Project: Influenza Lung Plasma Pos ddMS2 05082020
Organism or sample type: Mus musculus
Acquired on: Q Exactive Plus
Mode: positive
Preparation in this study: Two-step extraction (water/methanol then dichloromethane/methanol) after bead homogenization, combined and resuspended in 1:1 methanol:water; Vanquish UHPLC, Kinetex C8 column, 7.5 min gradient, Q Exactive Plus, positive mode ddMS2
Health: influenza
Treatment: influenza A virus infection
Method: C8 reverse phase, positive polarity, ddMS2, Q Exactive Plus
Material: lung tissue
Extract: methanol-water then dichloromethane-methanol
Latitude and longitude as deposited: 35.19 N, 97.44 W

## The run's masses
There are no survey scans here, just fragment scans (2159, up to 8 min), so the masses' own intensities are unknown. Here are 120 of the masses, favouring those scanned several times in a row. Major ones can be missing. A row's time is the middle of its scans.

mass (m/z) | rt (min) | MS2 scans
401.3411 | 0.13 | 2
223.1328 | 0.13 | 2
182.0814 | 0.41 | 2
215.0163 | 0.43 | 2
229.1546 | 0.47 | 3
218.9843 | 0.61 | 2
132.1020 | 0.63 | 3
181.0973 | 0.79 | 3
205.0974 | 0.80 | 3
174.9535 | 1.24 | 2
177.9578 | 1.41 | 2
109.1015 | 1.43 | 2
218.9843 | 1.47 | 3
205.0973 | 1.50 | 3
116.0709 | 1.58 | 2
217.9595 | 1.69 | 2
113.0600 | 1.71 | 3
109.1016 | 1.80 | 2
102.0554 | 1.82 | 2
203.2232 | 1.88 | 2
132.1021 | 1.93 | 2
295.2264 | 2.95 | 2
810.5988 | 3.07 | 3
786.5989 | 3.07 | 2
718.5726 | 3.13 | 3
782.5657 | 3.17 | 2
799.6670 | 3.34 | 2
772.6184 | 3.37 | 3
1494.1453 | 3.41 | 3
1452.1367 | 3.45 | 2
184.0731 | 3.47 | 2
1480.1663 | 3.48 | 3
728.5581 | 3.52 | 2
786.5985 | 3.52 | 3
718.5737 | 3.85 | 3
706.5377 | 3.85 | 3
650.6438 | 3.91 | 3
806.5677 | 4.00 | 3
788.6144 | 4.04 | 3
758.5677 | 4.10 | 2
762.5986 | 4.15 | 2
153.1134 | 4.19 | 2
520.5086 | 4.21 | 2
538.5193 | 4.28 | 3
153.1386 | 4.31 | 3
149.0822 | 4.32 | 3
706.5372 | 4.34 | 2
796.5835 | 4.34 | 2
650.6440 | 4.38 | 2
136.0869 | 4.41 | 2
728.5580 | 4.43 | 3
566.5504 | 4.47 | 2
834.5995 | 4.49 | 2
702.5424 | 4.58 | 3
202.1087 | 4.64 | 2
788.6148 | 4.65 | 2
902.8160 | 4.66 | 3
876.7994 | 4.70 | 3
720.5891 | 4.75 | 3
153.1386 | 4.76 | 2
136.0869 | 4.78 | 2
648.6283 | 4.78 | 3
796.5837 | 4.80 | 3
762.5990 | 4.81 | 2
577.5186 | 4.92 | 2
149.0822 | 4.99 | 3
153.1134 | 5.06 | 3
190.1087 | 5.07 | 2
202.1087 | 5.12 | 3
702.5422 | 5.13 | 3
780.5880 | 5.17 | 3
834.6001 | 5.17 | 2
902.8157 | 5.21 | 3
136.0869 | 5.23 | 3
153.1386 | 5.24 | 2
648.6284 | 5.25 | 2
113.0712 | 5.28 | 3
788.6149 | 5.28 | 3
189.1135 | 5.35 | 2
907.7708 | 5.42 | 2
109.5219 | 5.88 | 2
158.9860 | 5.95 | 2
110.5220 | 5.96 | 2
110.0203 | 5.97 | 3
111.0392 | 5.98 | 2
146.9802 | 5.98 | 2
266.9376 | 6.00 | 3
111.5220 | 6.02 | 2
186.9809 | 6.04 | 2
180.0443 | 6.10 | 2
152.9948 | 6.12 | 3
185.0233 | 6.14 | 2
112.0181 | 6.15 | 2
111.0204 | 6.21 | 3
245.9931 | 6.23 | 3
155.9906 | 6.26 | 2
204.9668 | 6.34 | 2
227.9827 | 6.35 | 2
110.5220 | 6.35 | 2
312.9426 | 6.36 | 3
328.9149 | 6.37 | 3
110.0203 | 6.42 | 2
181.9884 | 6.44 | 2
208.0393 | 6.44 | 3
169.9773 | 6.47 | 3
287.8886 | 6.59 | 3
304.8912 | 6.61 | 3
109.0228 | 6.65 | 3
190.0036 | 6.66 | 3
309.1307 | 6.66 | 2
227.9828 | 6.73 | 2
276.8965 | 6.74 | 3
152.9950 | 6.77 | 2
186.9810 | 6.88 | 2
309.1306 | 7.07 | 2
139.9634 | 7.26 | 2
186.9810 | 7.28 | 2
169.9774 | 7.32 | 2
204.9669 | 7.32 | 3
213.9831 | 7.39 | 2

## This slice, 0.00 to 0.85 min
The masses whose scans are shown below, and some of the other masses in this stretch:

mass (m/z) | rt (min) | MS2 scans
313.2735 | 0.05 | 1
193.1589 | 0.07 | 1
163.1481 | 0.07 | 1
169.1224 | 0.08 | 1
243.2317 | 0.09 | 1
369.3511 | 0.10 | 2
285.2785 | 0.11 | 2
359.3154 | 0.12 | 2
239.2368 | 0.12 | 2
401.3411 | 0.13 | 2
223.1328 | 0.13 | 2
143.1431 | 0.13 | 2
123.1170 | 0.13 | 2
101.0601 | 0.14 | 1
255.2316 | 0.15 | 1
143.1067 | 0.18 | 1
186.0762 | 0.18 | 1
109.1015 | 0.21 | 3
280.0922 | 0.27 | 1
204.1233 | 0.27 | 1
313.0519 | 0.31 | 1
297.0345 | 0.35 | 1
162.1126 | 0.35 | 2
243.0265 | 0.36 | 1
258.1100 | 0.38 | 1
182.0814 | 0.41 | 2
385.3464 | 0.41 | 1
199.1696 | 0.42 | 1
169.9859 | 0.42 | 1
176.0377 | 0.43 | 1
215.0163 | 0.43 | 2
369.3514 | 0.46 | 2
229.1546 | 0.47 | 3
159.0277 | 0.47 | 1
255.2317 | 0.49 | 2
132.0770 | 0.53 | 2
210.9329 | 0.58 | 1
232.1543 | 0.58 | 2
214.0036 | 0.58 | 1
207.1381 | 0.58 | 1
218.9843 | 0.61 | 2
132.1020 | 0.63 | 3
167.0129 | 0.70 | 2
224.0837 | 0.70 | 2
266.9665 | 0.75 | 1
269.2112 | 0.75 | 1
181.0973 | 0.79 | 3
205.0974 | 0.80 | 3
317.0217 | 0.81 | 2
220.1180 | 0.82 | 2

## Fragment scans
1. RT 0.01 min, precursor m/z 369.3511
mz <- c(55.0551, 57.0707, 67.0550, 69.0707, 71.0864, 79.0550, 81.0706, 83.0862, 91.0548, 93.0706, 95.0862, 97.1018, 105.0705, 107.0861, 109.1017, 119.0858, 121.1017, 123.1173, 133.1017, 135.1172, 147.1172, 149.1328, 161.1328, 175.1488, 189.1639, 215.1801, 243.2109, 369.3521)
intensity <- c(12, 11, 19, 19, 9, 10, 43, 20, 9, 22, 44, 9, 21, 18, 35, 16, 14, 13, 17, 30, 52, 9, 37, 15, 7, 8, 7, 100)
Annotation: Ion formula C27H45+; adduct and structure open. Class: Steroids and steroid derivatives.
Fragment ions:
- 369.3521 = precursor
- 215.1801 = C16H23+
- 189.1639 = C14H21+
- 175.1488 = C13H19+
- 161.1328 = C12H17+
- 149.1328 = C11H17+
- 147.1172 = C11H15+
- 135.1172 = C10H15+
- 133.1017 = C10H13+
- 123.1173 = C9H15+
- 121.1017 = C9H13+
- 119.0858 = C9H11+
- 109.1017 = C8H13+
- 107.0861 = C8H11+
- 105.0705 = C8H9+
- 97.1018 = C7H13+
- 95.0862 = C7H11+
- 93.0706 = C7H9+
- 91.0548 = C7H7+
- 83.0862 = C6H11+
- 81.0706 = C6H9+
- 79.0550 = C6H7+
- 71.0864 = C5H11+
- 69.0707 = C5H9+
- 67.0550 = C5H7+
- 57.0707 = C4H9+
- 55.0551 = C4H7+

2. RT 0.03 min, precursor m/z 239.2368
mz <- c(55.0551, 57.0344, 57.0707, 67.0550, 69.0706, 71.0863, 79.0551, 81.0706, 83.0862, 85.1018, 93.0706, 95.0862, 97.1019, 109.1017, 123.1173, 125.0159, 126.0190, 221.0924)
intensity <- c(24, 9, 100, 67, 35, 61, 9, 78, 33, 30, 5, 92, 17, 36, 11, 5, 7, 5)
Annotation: Ion formula C16H31O+; adduct and structure open.
Fragment ions:
- 123.1173 = C9H15+
- 109.1017 = C8H13+
- 97.1019 = C7H13+
- 95.0862 = C7H11+
- 93.0706 = C7H9+
- 85.1018 = C6H13+
- 83.0862 = C6H11+
- 81.0706 = C6H9+
- 79.0551 = C6H7+
- 71.0863 = C5H11+
- 69.0706 = C5H9+
- 67.0550 = C5H7+
- 57.0707 = C4H9+
- 57.0344 = C3H5O+
- 55.0551 = C4H7+

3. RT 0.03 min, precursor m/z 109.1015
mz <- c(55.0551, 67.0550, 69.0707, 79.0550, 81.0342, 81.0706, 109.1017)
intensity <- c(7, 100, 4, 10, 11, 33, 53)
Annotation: Ion formula C8H13+; adduct and structure open.
Fragment ions:
- 109.1017 = precursor
- 81.0706 = C6H9+
- 79.0550 = C6H7+
- 69.0707 = C5H9+
- 67.0550 = C5H7+
- 55.0551 = C4H7+

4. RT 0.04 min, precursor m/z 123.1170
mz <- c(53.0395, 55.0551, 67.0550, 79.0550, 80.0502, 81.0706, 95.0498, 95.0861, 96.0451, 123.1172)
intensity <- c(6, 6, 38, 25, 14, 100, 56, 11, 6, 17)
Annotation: Ion formula C9H15+; adduct and structure open.
Fragment ions:
- 123.1172 = precursor
- 95.0861 = C7H11+
- 81.0706 = C6H9+
- 79.0550 = C6H7+
- 67.0550 = C5H7+
- 55.0551 = C4H7+
- 53.0395 = C4H5+

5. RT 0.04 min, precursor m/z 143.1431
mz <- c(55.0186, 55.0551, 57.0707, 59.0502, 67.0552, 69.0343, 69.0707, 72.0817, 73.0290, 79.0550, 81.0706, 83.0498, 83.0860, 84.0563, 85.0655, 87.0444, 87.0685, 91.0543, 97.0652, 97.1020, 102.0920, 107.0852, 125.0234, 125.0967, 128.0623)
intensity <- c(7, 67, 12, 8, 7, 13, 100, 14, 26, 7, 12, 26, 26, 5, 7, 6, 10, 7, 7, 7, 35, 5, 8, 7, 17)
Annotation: C9H19O+; most likely C9H18O as [M+H]+. No structure assigned.
Fragment ions:
- 97.1020 = C7H13+
- 85.0655 = C5H9O+
- 83.0860 = C6H11+
- 81.0706 = C6H9+
- 69.0707 = C5H9+
- 67.0552 = C5H7+
- 59.0502 = C3H7O+
- 57.0707 = C4H9+
- 55.0551 = C4H7+

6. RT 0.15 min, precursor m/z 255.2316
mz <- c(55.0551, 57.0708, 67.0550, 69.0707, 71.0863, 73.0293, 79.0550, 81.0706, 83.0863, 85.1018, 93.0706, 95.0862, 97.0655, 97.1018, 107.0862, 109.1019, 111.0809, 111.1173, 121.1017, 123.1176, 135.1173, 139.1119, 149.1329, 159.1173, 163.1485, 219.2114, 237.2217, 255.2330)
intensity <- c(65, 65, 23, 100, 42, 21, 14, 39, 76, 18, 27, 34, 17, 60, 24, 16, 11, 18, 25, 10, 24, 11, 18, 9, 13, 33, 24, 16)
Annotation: Ion formula C16H31O2+; adduct and structure open. Class: Fatty Acyls.
Fragment ions:
- 255.2330 = precursor
- 237.2217 = C16H29O+
- 219.2114 = C16H27+
- 139.1119 = C9H15O+
- 135.1173 = C10H15+
- 123.1176 = C9H15+
- 121.1017 = C9H13+
- 111.1173 = C8H15+
- 111.0809 = C7H11O+
- 109.1019 = C8H13+
- 107.0862 = C8H11+
- 97.1018 = C7H13+
- 97.0655 = C6H9O+
- 95.0862 = C7H11+
- 93.0706 = C7H9+
- 85.1018 = C6H13+
- 83.0863 = C6H11+
- 81.0706 = C6H9+
- 79.0550 = C6H7+
- 73.0293 = C3H5O2+
- 71.0863 = C5H11+
- 69.0707 = C5H9+
- 67.0550 = C5H7+
- 57.0708 = C4H9+
- 55.0551 = C4H7+

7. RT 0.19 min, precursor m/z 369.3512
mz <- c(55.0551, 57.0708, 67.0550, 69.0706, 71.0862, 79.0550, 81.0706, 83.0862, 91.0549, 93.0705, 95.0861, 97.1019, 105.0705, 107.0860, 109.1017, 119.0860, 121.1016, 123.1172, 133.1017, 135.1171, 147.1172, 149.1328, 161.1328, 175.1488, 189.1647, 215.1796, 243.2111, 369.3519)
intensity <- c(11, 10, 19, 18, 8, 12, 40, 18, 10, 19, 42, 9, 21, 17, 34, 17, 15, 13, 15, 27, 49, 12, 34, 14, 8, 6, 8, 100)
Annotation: Ion formula C27H45+; adduct and structure open.
Fragment ions:
- 369.3519 = precursor
- 243.2111 = C18H27+
- 189.1647 = C14H21+
- 175.1488 = C13H19+
- 161.1328 = C12H17+
- 149.1328 = C11H17+
- 147.1172 = C11H15+
- 135.1171 = C10H15+
- 133.1017 = C10H13+
- 123.1172 = C9H15+
- 121.1016 = C9H13+
- 119.0860 = C9H11+
- 109.1017 = C8H13+
- 107.0860 = C8H11+
- 105.0705 = C8H9+
- 97.1019 = C7H13+
- 95.0861 = C7H11+
- 93.0705 = C7H9+
- 91.0549 = C7H7+
- 83.0862 = C6H11+
- 81.0706 = C6H9+
- 79.0550 = C6H7+
- 71.0862 = C5H11+
- 69.0706 = C5H9+
- 67.0550 = C5H7+
- 57.0708 = C4H9+
- 55.0551 = C4H7+

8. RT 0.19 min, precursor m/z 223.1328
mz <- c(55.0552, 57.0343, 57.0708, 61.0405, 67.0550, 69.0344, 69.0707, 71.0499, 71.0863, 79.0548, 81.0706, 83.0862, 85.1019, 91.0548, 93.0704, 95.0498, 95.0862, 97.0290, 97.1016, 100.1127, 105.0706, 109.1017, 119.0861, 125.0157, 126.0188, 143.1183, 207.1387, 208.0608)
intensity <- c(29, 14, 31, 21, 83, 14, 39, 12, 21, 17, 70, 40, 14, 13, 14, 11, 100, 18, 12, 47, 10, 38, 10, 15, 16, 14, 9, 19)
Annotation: Best ion formula, uncertain: C13H19O3+.
Fragment ions:
- 119.0861 = C9H11+
- 109.1017 = C8H13+
- 105.0706 = C8H9+
- 97.1016 = C7H13+
- 97.0290 = C5H5O2+
- 95.0862 = C7H11+
- 95.0498 = C6H7O+
- 93.0704 = C7H9+
- 91.0548 = C7H7+
- 85.1019 = C6H13+
- 83.0862 = C6H11+
- 81.0706 = C6H9+
- 79.0548 = C6H7+
- 71.0863 = C5H11+
- 71.0499 = C4H7O+
- 69.0707 = C5H9+
- 69.0344 = C4H5O+
- 67.0550 = C5H7+
- 57.0708 = C4H9+
- 57.0343 = C3H5O+
- 55.0552 = C4H7+

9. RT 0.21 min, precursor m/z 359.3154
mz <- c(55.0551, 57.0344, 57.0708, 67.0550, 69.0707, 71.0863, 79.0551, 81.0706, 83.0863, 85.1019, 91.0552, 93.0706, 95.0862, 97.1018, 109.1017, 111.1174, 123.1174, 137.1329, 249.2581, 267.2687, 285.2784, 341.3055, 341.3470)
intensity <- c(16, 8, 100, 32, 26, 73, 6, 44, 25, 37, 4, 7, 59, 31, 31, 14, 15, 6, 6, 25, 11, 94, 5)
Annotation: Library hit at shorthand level: MG 18:0 | C21H42O4 | [M+H]+.
Fragment ions:
- 341.3055 = C21H41O3+
- 267.2687 = C18H35O+
- 249.2581 = C18H33+
- 137.1329 = C10H17+
- 123.1174 = C9H15+
- 111.1174 = C8H15+
- 109.1017 = C8H13+
- 97.1018 = C7H13+
- 95.0862 = C7H11+
- 85.1019 = C6H13+
- 83.0863 = C6H11+
- 81.0706 = C6H9+
- 71.0863 = C5H11+
- 69.0707 = C5H9+
- 67.0550 = C5H7+
- 57.0708 = C4H9+
- 57.0344 = C3H5O+
- 55.0551 = C4H7+

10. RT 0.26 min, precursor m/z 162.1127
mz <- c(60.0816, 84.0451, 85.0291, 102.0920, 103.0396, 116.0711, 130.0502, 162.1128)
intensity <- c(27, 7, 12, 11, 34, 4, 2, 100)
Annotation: Ion formula C7H16NO3+; adduct and structure open. Class: Organonitrogen compounds.
Fragment ions:
- 162.1128 = precursor
- 116.0711 = C5H10NO2+
- 103.0396 = C4H7O3+
- 102.0920 = C5H12NO+
- 85.0291 = C4H5O2+
- 84.0451 = C4H6NO+
- 60.0816 = C3H10N+

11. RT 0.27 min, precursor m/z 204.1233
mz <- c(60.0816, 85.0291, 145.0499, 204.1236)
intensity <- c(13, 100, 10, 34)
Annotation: Ion formula C9H18NO4+; adduct and structure open.
Fragment ions:
- 204.1236 = precursor
- 145.0499 = C6H9O4+
- 85.0291 = C4H5O2+
- 60.0816 = C3H10N+

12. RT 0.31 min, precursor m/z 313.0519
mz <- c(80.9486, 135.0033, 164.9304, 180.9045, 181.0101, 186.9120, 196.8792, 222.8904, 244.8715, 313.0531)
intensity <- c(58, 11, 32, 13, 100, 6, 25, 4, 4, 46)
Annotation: Reads as inorganic or metal-containing ion.

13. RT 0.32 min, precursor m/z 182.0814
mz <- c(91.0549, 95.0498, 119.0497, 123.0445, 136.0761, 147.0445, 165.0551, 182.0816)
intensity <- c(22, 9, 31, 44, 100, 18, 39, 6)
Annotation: Ion formula C9H12NO3+; adduct and structure open.
Fragment ions:
- 182.0816 = precursor
- 165.0551 = C9H9O3+
- 147.0445 = C9H7O2+
- 136.0761 = C8H10NO+
- 123.0445 = C7H7O2+
- 119.0497 = C8H7O+
- 95.0498 = C6H7O+
- 91.0549 = C7H7+

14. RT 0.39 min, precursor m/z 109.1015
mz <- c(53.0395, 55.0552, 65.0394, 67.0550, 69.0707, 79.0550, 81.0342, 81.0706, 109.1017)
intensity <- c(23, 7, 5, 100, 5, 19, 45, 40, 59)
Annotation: Ion formula C8H13+; adduct and structure open.
Fragment ions:
- 109.1017 = precursor
- 81.0706 = C6H9+
- 79.0550 = C6H7+
- 69.0707 = C5H9+
- 67.0550 = C5H7+
- 65.0394 = C5H5+
- 55.0552 = C4H7+
- 53.0395 = C4H5+

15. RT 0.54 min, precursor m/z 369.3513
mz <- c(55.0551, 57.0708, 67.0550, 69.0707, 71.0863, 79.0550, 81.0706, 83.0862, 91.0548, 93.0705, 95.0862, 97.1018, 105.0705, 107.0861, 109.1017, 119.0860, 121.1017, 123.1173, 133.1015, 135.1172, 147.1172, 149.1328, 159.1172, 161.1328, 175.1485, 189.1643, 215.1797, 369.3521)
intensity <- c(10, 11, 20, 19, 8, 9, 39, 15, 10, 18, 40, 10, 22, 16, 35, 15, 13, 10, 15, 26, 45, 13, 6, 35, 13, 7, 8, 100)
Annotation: Ion formula C27H45+; adduct and structure open.
Fragment ions:
- 369.3521 = precursor
- 215.1797 = C16H23+
- 189.1643 = C14H21+
- 175.1485 = C13H19+
- 161.1328 = C12H17+
- 159.1172 = C12H15+
- 149.1328 = C11H17+
- 147.1172 = C11H15+
- 135.1172 = C10H15+
- 133.1015 = C10H13+
- 123.1173 = C9H15+
- 121.1017 = C9H13+
- 119.0860 = C9H11+
- 109.1017 = C8H13+
- 107.0861 = C8H11+
- 105.0705 = C8H9+
- 97.1018 = C7H13+
- 95.0862 = C7H11+
- 93.0705 = C7H9+
- 91.0548 = C7H7+
- 83.0862 = C6H11+
- 81.0706 = C6H9+
- 79.0550 = C6H7+
- 71.0863 = C5H11+
- 69.0707 = C5H9+
- 67.0550 = C5H7+
- 57.0708 = C4H9+
- 55.0551 = C4H7+

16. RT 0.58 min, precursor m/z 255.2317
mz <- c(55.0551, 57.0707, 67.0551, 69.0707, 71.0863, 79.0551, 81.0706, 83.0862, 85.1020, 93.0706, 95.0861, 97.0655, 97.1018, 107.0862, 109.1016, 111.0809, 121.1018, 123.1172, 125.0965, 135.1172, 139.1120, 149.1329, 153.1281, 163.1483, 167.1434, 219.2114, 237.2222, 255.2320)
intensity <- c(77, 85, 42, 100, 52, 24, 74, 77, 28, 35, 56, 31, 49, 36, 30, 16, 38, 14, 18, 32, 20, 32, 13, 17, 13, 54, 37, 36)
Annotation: Ion formula C16H31O2+; adduct and structure open.
Fragment ions:
- 255.2320 = precursor
- 237.2222 = C16H29O+
- 219.2114 = C16H27+
- 167.1434 = C11H19O+
- 153.1281 = C10H17O+
- 139.1120 = C9H15O+
- 135.1172 = C10H15+
- 125.0965 = C8H13O+
- 123.1172 = C9H15+
- 121.1018 = C9H13+
- 111.0809 = C7H11O+
- 109.1016 = C8H13+
- 107.0862 = C8H11+
- 97.1018 = C7H13+
- 97.0655 = C6H9O+
- 95.0861 = C7H11+
- 93.0706 = C7H9+
- 85.1020 = C6H13+
- 83.0862 = C6H11+
- 81.0706 = C6H9+
- 79.0551 = C6H7+
- 71.0863 = C5H11+
- 69.0707 = C5H9+
- 67.0551 = C5H7+
- 57.0707 = C4H9+
- 55.0551 = C4H7+

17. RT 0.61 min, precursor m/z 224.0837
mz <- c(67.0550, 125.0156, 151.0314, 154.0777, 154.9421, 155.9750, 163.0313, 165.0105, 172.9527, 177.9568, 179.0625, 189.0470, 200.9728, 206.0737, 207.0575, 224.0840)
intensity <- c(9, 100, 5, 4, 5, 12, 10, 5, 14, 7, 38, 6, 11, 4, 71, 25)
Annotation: Ion formula C12H15ClNO+; adduct and structure open. Class: Benzene and substituted derivatives.
Fragment ions:
- 224.0840 = precursor
- 207.0575 = C12H12ClO+
- 206.0737 = C12H13ClN+
- 189.0470 = C12H10Cl+
- 179.0625 = C11H12Cl+
- 165.0105 = C9H6ClO+
- 163.0313 = C10H8Cl+
- 151.0314 = C9H8Cl+
- 125.0156 = C7H6Cl+
- 67.0550 = C5H7+

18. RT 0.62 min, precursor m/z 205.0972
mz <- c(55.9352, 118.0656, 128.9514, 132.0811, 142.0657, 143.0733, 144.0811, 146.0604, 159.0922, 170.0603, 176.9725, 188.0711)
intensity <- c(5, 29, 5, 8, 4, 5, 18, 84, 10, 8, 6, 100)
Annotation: [M+H]+ of Tryptophan (C11H12N2O2); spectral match. NC(Cc1c[nH]c2ccccc12)C(=O)O.
Fragment ions:
- 188.0711 = C11H10NO2+
- 170.0603 = C11H8NO+
- 159.0922 = C10H11N2+ tryptophan immonium
- 146.0604 = C9H8NO+
- 144.0811 = C10H10N+
- 142.0657 = C10H8N+
- 132.0811 = C9H10N+ from *Cc1c[nH]c2ccccc12
- 118.0656 = C8H8N+ from *c1c[nH]c2ccccc12

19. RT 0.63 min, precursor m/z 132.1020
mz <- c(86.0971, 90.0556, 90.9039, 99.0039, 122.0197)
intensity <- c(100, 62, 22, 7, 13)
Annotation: C6H14NO2+; most likely C6H13NO2 as [M+H]+. No structure assigned.
Fragment ions:
- 90.0556 = C3H8NO2+
- 86.0971 = C5H12N+
Ranked candidates for C6H13NO2 [M+H]+:
- 12% Leucine, CC(C)CC(N)C(=O)O
- 12% Isoleucine, CCC(C)C(N)C(=O)O
- 3% Norleucine, CCCCC(N)C(=O)O
- 73% other

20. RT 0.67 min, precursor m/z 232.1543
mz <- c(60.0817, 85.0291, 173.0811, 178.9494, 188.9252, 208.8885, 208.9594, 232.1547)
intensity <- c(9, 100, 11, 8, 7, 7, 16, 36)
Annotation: Level 3: CAR 4:0 | C11H21NO4 | [M+H]+.
Fragment ions:
- 232.1547 = precursor
- 173.0811 = C8H13O4+
- 85.0291 = C4H5O2+
- 60.0817 = C3H10N+

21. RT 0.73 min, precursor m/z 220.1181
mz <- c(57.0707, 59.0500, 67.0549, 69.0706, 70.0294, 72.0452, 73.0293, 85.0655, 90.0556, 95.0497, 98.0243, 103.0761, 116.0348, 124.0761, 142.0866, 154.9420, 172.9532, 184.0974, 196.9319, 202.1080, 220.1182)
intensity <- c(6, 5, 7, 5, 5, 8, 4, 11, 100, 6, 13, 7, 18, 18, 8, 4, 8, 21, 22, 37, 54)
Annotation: Putatively pantothenic acid (C9H17NO5, [M+H]+): CC(C)(CO)C(O)C(=O)NCCC(=O)O.
Fragment ions:
- 220.1182 = precursor
- 202.1080 = C9H16NO4+
- 184.0974 = C9H14NO3+
- 142.0866 = C7H12NO2+
- 124.0761 = C7H10NO+
- 116.0348 = C4H6NO3+ from *C(=O)NCCC(=O)O
- 103.0761 = C5H11O2+ from *C(O)C(C)(C)CO
- 98.0243 = C4H4NO2+
- 95.0497 = C6H7O+
- 90.0556 = C3H8NO2+
- 85.0655 = C5H9O+
- 73.0293 = C3H5O2+
- 72.0452 = C3H6NO+
- 70.0294 = C3H4NO+
- 69.0706 = C5H9+
- 67.0549 = C5H7+
- 59.0500 = C3H7O+
- 57.0707 = C4H9+

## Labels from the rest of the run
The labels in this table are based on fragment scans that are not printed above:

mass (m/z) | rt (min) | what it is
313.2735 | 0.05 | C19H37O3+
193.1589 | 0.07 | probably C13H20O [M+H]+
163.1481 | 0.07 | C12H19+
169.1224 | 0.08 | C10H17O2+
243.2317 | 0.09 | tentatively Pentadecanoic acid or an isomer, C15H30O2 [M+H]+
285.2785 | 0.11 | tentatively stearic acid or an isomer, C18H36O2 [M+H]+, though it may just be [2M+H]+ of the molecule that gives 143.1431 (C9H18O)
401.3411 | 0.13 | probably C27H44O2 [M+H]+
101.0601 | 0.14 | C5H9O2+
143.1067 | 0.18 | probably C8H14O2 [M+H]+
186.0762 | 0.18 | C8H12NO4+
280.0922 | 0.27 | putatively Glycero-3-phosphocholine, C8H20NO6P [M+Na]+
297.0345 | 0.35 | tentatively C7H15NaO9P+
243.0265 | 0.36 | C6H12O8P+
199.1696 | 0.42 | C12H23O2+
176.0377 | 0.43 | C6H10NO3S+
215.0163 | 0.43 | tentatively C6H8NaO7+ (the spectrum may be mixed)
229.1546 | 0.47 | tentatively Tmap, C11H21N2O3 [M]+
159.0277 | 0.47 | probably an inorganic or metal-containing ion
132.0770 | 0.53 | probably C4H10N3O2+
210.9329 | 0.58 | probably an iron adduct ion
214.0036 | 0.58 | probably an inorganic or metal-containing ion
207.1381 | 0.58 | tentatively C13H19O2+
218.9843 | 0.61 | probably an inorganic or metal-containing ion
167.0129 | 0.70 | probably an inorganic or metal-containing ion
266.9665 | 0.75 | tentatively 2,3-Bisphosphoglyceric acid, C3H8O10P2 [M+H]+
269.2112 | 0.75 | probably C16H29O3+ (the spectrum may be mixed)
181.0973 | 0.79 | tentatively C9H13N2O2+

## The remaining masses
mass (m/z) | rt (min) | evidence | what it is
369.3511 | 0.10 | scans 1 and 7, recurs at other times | C27H45+ (perhaps background, or a peak's tail)
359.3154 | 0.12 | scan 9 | putatively MG 18:0, C21H42O4 [M+H]+
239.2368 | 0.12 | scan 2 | C16H31O+
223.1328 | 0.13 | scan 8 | tentatively C13H19O3+
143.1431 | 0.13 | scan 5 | probably C9H18O [M+H]+
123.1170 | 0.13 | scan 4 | C9H15+
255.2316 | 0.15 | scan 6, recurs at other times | C16H31O2+ (perhaps background, or a peak's tail)
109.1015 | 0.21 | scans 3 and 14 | C8H13+
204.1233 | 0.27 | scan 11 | C9H18NO4+
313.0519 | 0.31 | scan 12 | probably an inorganic or metal-containing ion
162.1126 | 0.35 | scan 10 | C7H16NO3+
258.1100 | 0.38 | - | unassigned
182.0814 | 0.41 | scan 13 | C9H12NO3+
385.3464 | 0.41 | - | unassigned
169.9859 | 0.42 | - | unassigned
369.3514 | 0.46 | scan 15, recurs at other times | C27H45+ (perhaps background, or a peak's tail)
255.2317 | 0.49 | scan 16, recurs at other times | C16H31O2+ (perhaps background, or a peak's tail)
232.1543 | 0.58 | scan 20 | CAR 4:0, C11H21NO4 [M+H]+
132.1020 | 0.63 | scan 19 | probably C6H13NO2 [M+H]+
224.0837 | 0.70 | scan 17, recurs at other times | C12H15ClNO+ (perhaps background, or a peak's tail)
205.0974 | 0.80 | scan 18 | putatively Tryptophan, C11H12N2O2 [M+H]+
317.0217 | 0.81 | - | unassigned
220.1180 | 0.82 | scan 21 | putatively pantothenic acid, C9H17NO5 [M+H]+